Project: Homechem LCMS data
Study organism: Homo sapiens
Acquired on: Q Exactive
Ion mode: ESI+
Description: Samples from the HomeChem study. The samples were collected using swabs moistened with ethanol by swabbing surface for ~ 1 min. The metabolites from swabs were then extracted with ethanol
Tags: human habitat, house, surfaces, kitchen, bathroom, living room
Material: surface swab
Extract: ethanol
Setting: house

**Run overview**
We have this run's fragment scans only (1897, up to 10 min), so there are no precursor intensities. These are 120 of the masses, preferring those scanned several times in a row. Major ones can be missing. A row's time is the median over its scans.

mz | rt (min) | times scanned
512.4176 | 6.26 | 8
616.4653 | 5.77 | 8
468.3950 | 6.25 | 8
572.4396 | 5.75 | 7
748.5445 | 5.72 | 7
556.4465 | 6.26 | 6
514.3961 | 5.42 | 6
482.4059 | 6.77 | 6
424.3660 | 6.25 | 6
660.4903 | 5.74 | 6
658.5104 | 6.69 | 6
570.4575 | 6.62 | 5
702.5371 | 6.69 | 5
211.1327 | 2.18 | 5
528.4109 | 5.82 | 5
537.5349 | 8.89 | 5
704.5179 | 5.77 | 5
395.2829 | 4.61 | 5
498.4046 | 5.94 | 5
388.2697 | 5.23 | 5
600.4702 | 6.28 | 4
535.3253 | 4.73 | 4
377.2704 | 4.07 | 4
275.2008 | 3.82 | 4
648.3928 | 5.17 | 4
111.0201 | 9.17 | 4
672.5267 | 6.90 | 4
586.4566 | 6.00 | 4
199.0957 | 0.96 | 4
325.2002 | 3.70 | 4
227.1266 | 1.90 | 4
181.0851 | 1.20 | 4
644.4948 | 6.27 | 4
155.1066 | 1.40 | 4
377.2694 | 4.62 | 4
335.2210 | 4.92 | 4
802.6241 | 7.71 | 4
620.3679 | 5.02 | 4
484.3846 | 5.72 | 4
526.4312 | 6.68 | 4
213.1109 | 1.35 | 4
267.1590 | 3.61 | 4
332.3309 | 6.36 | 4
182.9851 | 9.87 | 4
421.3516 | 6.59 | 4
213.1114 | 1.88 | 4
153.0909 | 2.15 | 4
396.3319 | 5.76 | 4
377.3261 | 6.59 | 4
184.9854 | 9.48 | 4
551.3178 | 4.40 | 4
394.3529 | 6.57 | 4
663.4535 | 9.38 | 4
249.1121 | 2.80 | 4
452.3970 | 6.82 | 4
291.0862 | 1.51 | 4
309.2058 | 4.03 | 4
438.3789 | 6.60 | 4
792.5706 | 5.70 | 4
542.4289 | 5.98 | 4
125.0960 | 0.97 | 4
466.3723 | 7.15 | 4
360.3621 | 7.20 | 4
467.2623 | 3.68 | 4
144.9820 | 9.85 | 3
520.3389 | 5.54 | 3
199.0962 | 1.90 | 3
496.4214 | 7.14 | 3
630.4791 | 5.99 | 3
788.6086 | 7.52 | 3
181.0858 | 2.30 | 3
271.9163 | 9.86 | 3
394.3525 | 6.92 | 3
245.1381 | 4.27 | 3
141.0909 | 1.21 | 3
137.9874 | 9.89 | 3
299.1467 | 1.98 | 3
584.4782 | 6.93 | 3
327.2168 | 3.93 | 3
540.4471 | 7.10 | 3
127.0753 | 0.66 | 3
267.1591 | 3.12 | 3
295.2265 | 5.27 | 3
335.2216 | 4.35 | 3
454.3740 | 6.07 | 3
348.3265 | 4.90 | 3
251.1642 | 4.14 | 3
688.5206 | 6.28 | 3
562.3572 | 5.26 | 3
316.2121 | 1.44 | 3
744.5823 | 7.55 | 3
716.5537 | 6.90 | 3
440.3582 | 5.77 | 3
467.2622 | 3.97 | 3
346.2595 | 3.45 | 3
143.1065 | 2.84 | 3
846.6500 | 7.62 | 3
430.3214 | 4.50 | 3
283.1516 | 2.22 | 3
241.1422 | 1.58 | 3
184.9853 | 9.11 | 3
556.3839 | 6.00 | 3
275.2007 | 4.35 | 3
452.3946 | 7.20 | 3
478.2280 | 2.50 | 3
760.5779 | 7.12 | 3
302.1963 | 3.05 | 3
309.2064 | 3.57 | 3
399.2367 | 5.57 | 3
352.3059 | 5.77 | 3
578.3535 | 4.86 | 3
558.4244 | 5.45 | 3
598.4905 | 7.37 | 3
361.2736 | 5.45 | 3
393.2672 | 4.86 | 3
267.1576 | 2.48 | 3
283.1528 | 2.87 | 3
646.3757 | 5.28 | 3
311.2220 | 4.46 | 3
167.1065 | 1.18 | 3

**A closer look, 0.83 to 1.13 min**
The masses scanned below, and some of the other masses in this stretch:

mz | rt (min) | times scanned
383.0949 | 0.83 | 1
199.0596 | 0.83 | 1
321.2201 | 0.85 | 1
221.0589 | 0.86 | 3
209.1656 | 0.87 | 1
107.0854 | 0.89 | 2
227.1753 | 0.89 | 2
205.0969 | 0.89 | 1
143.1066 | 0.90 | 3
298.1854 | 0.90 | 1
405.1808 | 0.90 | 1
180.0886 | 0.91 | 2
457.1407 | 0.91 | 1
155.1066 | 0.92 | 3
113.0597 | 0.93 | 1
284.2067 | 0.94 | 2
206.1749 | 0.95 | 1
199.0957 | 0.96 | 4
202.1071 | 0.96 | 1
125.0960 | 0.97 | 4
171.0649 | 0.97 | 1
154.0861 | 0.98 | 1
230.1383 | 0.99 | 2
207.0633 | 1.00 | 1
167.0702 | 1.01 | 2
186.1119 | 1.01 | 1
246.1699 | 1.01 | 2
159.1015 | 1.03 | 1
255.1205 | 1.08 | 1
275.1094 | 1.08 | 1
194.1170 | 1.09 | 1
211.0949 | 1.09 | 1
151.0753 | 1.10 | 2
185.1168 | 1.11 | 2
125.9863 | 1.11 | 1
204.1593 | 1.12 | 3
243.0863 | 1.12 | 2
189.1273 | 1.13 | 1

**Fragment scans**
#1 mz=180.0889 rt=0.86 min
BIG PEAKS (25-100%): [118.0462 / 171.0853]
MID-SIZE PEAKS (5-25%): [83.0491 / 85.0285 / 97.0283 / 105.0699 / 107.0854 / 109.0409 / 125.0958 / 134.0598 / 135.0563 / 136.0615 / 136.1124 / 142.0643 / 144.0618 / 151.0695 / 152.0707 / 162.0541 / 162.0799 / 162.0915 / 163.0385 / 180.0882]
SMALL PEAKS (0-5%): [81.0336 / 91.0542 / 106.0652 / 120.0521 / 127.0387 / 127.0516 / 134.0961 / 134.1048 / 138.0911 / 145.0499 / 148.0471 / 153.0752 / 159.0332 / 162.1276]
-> By mass alone: 152.0707 C8H10NO2+, 136.0615 C5H6N5+, 107.0854 C8H11+, 105.0699 C8H9+. Formula: undetermined. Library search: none.

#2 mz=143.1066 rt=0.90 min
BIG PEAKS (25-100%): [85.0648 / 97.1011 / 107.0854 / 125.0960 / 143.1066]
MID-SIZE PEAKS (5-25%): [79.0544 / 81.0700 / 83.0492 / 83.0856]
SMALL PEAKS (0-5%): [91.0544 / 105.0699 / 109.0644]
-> Ion C8H15O2+, likely [M+H]+ of C8H14O2; structure open. Confidence 0.80.
Fragment ions:
- 143.1066 precursor
- 125.0960 C8H13O+ loss of H2O
- 107.0854 C8H11+ loss of 2 H2O
- 97.1011 C7H13+ loss of CH2O2
- 85.0648 C5H9O+ loss of C3H6O
- 83.0856 C6H11+ loss of C2H4O2
- 83.0492 C5H7O+ loss of C3H8O
- 81.0700 C6H9+ loss of C2H6O2
- 79.0544 C6H7+

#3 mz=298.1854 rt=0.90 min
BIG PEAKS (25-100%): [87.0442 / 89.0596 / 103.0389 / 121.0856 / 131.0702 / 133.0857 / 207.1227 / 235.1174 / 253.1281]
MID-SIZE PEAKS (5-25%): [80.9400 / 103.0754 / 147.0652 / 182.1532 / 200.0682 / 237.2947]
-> Ion C12H28NO7+, likely [M+NH4]+ of C12H24O7; structure open. Confidence 0.97.
Fragment ions:
- 253.1281 C10H21O7+ loss of C2H7N
- 235.1174 C10H19O6+
- 207.1227 C9H19O5+ loss of C3H9NO2
- 182.1532 C11H20NO+
- 147.0652 C6H11O4+
- 133.0857 C6H13O3+
- 131.0702 C6H11O3+
- 121.0856 C5H13O3+
- 103.0754 C5H11O2+
- 103.0389 C4H7O3+
- 89.0596 C4H9O2+
- 87.0442 C4H7O2+
Possible structures for C12H24O7 [M+NH4]+ (probability):
- CCOC(=O)COCCOCCOCCOCCO, p=0.48
- none of these, p=0.52

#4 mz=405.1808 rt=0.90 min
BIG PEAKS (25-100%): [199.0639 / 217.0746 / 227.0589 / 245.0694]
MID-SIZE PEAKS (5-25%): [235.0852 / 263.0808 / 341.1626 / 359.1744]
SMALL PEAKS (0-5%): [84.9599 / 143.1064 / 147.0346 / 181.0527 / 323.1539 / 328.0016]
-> Ranked ion formulas (unconfirmed): C16H29N4O6S+, score 0.09. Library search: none.

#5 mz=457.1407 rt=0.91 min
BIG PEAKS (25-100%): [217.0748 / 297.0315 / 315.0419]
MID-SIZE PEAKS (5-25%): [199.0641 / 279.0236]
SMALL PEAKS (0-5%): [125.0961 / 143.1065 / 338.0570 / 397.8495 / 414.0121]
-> Ranked ion formulas (unconfirmed): C23H22FN2O7+, score 0.27. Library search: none.

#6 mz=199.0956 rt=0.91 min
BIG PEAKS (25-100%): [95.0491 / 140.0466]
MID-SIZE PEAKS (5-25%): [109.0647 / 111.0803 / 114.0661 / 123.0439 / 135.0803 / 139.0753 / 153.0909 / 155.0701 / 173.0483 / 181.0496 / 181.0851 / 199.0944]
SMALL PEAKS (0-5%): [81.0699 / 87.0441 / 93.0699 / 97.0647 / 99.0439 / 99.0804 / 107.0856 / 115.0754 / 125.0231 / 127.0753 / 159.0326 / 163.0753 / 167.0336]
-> Ion formula probably C10H15O4+. A better scan would help confirm this. Confidence 0.77.
Fragment ions:
- 199.0944 precursor
- 181.0851 C10H13O3+ loss of H2O
- 155.0701 C8H11O3+ loss of C2H4O
- 153.0909 C9H13O2+ loss of CH2O2
- 140.0466 C7H8O3+•
- 139.0753 C8H11O2+ loss of C2H4O2
- 135.0803 C9H11O+ loss of CH2O2 + H2O
- 123.0439 C7H7O2+ loss of C3H8O2
- 111.0803 C7H11O+ loss of C3H4O3
- 109.0647 C7H9O+ loss of C3H6O3
- 99.0804 C6H11O+
- 99.0439 C5H7O2+
- 95.0491 C6H7O+

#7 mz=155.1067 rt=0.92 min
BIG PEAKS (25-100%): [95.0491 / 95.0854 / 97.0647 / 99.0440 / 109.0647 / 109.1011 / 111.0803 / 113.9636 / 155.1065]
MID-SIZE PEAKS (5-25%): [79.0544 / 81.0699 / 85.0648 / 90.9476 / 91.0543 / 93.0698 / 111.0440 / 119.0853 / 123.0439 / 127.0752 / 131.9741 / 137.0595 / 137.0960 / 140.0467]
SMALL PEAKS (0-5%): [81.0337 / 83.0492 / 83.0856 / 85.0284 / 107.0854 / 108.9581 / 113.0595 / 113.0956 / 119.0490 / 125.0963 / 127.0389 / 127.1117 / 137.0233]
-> Ion C9H15O2+, likely [M+H]+ of C9H14O2; structure open. Confidence 0.85.
Fragment ions:
- 155.1065 precursor
- 137.0960 C9H13O+ loss of H2O
- 127.0752 C7H11O2+ loss of C2H4
- 119.0853 C9H11+ loss of 2 H2O
- 113.0956 C7H13O+ loss of C2H2O
- 113.0595 C6H9O2+ loss of C3H6
- 111.0803 C7H11O+ loss of C2H4O
- 111.0440 C6H7O2+ loss of C3H8
- 109.1011 C8H13+ loss of CH2O2
- 109.0647 C7H9O+ loss of C2H6O
- 107.0854 C8H11+ loss of CH4O2
- 99.0440 C5H7O2+ loss of C4H8
- 97.0647 C6H9O+ loss of C3H6O
- 95.0854 C7H11+ loss of C2H4O2
- 95.0491 C6H7O+ loss of C3H8O
- 93.0698 C7H9+ loss of C2H6O2
- 91.0543 C7H7+
- 85.0648 C5H9O+ loss of C4H6O
- 83.0856 C6H11+ loss of C3H4O2
- 83.0492 C5H7O+ loss of C4H8O
- 81.0699 C6H9+ loss of C3H6O2
- 79.0544 C6H7+ loss of C3H8O2

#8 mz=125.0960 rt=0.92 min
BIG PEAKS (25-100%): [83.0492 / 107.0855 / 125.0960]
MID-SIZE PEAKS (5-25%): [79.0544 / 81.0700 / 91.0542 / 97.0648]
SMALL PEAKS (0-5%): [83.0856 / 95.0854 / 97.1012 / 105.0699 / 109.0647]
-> Appears at about the same time as scan 2, and the two masses fit one molecule, C8H14O2, as [M+H]+ there and [M+H-H2O]+ here. That would make the ion C8H13O+.
Fragment ions:
- 125.0960 precursor
- 109.0647 C7H9O+ loss of CH4
- 107.0855 C8H11+ loss of H2O
- 97.0648 C6H9O+ loss of C2H4
- 91.0542 C7H7+
- 83.0856 C6H11+ loss of C2H2O
- 83.0492 C5H7O+ loss of C3H6
- 81.0700 C6H9+ loss of C2H4O
- 79.0544 C6H7+ loss of C2H6O

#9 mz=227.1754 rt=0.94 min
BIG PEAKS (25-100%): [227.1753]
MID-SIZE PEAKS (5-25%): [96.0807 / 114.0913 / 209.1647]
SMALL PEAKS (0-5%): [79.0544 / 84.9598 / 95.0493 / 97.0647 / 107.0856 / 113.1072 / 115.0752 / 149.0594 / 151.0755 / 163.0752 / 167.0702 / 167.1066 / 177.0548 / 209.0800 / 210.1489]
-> Ion formula C12H23N2O2+; adduct and structure open. Confidence 0.99.
Fragment ions:
- 227.1753 precursor
- 209.1647 C12H21N2O+ loss of H2O
- 115.0752 C6H11O2+
- 114.0913 C6H12NO+
- 113.1072 C6H13N2+
- 97.0647 C6H9O+
- 96.0807 C6H10N+
- 79.0544 C6H7+

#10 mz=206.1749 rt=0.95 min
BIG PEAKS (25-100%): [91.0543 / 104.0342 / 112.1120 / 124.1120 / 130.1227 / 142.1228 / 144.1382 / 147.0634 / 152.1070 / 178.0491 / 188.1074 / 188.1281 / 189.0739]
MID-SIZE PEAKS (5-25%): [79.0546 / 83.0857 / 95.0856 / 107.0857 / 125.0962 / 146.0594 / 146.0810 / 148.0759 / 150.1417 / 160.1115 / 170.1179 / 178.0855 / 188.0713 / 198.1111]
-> Ion formula probably C10H24NO3+.

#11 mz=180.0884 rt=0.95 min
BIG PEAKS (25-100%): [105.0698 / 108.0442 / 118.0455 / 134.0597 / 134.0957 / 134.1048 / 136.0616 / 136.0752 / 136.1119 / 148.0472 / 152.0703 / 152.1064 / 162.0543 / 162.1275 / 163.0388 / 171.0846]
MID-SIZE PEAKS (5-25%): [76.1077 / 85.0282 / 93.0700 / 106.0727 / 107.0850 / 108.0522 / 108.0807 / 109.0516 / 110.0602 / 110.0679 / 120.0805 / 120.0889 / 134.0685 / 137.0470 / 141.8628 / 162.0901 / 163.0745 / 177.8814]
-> Ion C7H10N5O+, likely [M+H]+ of C7H9N5O; structure open.

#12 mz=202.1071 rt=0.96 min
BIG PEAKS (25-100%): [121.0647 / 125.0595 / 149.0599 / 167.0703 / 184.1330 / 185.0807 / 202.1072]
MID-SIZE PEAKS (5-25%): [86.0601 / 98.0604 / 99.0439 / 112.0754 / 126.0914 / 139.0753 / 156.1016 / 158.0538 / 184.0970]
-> Ion formula C9H16NO4+; adduct and structure open. Confidence 1.00.
Fragment ions:
- 202.1072 precursor
- 185.0807 C9H13O4+ loss of NH3
- 184.0970 C9H14NO3+ loss of H2O
- 167.0703 C9H11O3+ loss of H2O + NH3
- 156.1016 C8H14NO2+ loss of CH2O2
- 149.0599 C9H9O2+ loss of 2 H2O + NH3
- 139.0753 C8H11O2+ loss of CH5NO2
- 125.0595 C7H9O2+ loss of C2H7NO2
- 121.0647 C8H9O+
- 99.0439 C5H7O2+

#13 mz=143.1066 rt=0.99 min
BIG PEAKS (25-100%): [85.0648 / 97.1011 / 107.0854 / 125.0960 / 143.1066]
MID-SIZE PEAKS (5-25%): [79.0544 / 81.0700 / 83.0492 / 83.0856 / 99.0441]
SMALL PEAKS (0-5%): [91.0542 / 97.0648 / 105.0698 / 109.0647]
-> Ion C8H15O2+, likely [M+H]+ of C8H14O2; structure open. Confidence 0.80.
Fragment ions:
- 143.1066 precursor
- 125.0960 C8H13O+ loss of H2O
- 107.0854 C8H11+ loss of 2 H2O
- 99.0441 C5H7O2+ loss of C3H8
- 97.1011 C7H13+ loss of CH2O2
- 85.0648 C5H9O+ loss of C3H6O
- 83.0856 C6H11+ loss of C2H4O2
- 83.0492 C5H7O+ loss of C3H8O
- 81.0700 C6H9+ loss of C2H6O2
- 79.0544 C6H7+

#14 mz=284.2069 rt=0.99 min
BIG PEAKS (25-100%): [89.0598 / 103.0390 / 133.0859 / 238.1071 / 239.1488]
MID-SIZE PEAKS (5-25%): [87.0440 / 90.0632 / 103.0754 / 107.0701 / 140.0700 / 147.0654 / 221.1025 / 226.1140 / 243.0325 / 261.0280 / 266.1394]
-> Ion C12H30NO6+, likely [M+NH4]+ of C12H26O6; structure open. Confidence 0.87.
Fragment ions:
- 239.1488 C10H23O6+ loss of C2H7N
- 147.0654 C6H11O4+
- 133.0859 C6H13O3+
- 107.0701 C4H11O3+
- 103.0754 C5H11O2+
- 103.0390 C4H7O3+
- 89.0598 C4H9O2+
- 87.0440 C4H7O2+

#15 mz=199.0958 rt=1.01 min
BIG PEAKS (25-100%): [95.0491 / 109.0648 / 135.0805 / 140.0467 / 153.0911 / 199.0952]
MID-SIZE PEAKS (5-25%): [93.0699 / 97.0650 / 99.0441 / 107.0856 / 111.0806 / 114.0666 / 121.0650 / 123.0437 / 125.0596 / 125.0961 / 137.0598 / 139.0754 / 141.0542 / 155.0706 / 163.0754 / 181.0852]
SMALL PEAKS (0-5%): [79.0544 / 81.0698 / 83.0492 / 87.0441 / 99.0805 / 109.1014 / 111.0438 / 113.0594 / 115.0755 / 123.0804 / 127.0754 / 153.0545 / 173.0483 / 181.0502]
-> Ion C10H15O4+, likely [M+H]+ of C10H14O4; structure open. A better scan would help confirm this. Confidence 0.76.
Fragment ions:
- 199.0952 precursor
- 181.0852 C10H13O3+ loss of H2O
- 163.0754 C10H11O2+ loss of 2 H2O
- 155.0706 C8H11O3+ loss of C2H4O
- 153.0911 C9H13O2+ loss of CH2O2
- 141.0542 C7H9O3+ loss of C3H6O
- 140.0467 C7H8O3+•
- 139.0754 C8H11O2+ loss of C2H4O2
- 137.0598 C8H9O2+ loss of C2H6O2
- 135.0805 C9H11O+ loss of CH2O2 + H2O
- 127.0754 C7H11O2+ loss of C3H4O2
- 125.0961 C8H13O+ loss of C2H2O3
- 125.0596 C7H9O2+ loss of C3H6O2
- 123.0804 C8H11O+ loss of C2H4O3
- 123.0437 C7H7O2+ loss of C3H8O2
- 121.0650 C8H9O+ loss of C2H6O3
- 113.0594 C6H9O2+ loss of C4H6O2
- 111.0806 C7H11O+ loss of C3H4O3
- 111.0438 C6H7O2+ loss of C4H8O2
- 109.0648 C7H9O+ loss of C3H6O3
- 107.0856 C8H11+ loss of C2H4O4
- 99.0805 C6H11O+
- 99.0441 C5H7O2+
- 97.0650 C6H9O+
- 95.0491 C6H7O+
- 93.0699 C7H9+
- 81.0698 C6H9+
- 79.0544 C6H7+

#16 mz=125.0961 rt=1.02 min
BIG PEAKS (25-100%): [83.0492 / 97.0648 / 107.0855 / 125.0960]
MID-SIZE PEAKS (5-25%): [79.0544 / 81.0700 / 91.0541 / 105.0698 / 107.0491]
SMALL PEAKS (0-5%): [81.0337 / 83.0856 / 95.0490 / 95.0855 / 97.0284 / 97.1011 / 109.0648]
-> Comes out with scan 2, and the two masses fit one molecule, C8H14O2, as [M+H]+ there and [M+H-H2O]+ here. The ion is then C8H13O+.
Fragment ions:
- 125.0960 precursor
- 109.0648 C7H9O+ loss of CH4
- 107.0855 C8H11+ loss of H2O
- 97.1011 C7H13+ loss of CO
- 97.0648 C6H9O+ loss of C2H4
- 95.0490 C6H7O+ loss of C2H6
- 91.0541 C7H7+
- 83.0856 C6H11+ loss of C2H2O
- 83.0492 C5H7O+ loss of C3H6
- 81.0700 C6H9+ loss of C2H4O
- 79.0544 C6H7+ loss of C2H6O

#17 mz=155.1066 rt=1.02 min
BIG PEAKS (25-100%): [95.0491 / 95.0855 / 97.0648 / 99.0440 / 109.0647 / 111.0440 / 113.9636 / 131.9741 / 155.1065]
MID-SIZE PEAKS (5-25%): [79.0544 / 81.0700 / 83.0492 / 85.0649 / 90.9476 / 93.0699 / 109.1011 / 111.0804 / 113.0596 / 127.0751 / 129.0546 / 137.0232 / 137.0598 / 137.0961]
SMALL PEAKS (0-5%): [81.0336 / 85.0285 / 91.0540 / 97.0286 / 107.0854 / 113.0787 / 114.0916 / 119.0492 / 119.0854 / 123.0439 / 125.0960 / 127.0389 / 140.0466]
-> Ion C9H15O2+, likely [M+H]+ of C9H14O2; structure open. Confidence 0.85.
Fragment ions:
- 155.1065 precursor
- 137.0961 C9H13O+ loss of H2O
- 127.0751 C7H11O2+ loss of C2H4
- 125.0960 C8H13O+ loss of CH2O
- 119.0854 C9H11+ loss of 2 H2O
- 113.0596 C6H9O2+ loss of C3H6
- 111.0804 C7H11O+ loss of C2H4O
- 111.0440 C6H7O2+ loss of C3H8
- 109.1011 C8H13+ loss of CH2O2
- 109.0647 C7H9O+ loss of C2H6O
- 107.0854 C8H11+ loss of CH4O2
- 99.0440 C5H7O2+ loss of C4H8
- 97.0648 C6H9O+ loss of C3H6O
- 95.0855 C7H11+ loss of C2H4O2
- 95.0491 C6H7O+ loss of C3H8O
- 93.0699 C7H9+ loss of C2H6O2
- 91.0540 C7H7+
- 85.0649 C5H9O+ loss of C4H6O
- 83.0492 C5H7O+ loss of C4H8O
- 81.0700 C6H9+ loss of C3H6O2
- 79.0544 C6H7+ loss of C3H8O2

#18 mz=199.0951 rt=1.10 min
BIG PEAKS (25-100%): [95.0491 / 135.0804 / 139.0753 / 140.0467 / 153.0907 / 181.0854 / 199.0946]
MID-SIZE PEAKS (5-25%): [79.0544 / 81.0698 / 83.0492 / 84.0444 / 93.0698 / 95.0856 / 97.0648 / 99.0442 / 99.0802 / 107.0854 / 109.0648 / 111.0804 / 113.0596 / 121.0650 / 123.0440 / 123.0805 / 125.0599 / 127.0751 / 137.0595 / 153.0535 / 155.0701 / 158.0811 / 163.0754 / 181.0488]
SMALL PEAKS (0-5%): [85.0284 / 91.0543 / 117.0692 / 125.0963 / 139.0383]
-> Losses from the precursor: H2O to 181.0854, CH2O2 to 153.0907. By mass alone: 158.0811 C7H12NO3+, 155.0701 C8H11O3+, 135.0804 C9H11O+, 127.0751 C7H11O2+, 125.0963 C8H13O+, 125.0599 C7H9O2+, 123.0805 C8H11O+, 123.0440 C7H7O2+, 121.0650 C8H9O+, 113.0596 C6H9O2+, 111.0804 C7H11O+, 109.0648 C7H9O+, 107.0854 C8H11+, 99.0802 C6H11O+, 99.0442 C5H7O2+, 97.0648 C6H9O+, 95.0856 C7H11+, 95.0491 C6H7O+, 93.0698 C7H9+, 91.0543 C7H7+, 85.0284 C4H5O2+, 83.0492 C5H7O+, 81.0698 C6H9+, 79.0544 C6H7+. Formula: undetermined. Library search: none.

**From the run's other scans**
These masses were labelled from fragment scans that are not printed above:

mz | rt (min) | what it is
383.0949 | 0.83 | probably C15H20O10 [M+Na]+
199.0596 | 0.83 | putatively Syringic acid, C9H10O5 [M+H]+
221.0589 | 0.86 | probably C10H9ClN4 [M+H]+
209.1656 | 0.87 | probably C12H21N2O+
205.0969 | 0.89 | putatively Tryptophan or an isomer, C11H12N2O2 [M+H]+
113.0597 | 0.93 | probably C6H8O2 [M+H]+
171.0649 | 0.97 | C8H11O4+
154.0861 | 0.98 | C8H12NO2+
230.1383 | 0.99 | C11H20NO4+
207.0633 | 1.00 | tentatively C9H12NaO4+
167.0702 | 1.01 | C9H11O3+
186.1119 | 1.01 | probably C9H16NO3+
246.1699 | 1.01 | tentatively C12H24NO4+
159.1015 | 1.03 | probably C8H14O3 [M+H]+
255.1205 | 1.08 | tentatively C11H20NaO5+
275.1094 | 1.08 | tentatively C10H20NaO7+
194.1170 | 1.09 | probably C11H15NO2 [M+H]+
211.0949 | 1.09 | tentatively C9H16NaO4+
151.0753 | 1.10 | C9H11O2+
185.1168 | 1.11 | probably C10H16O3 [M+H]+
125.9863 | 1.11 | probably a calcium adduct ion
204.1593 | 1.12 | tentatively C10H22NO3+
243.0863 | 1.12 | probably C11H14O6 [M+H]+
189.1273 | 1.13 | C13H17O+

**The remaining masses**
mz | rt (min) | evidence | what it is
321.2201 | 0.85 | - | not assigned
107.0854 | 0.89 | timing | probably [M+H-2H2O]+ of the molecule that gives 143.1066 (C8H14O2)
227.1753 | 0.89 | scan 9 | C12H23N2O2+
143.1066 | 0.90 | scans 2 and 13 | probably C8H14O2 [M+H]+
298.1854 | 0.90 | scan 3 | probably C12H24O7 [M+NH4]+
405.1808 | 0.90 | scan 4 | not assigned
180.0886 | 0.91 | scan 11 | probably C7H9N5O [M+H]+
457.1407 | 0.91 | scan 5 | not assigned
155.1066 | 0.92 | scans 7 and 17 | probably C9H14O2 [M+H]+
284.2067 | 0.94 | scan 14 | probably C12H26O6 [M+NH4]+
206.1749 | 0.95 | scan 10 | tentatively C10H24NO3+
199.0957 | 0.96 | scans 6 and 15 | probably C10H14O4 [M+H]+
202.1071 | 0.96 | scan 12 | C9H16NO4+
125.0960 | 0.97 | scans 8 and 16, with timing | probably [M+H-H2O]+ of the molecule that gives 143.1066 (C8H14O2)

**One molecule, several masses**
- At 0.90 min, 3 masses probably come from one molecule, C8H14O2: 143.1066 [M+H]+, 125.0960 [M+H-H2O]+ and 107.0854 [M+H-2H2O]+.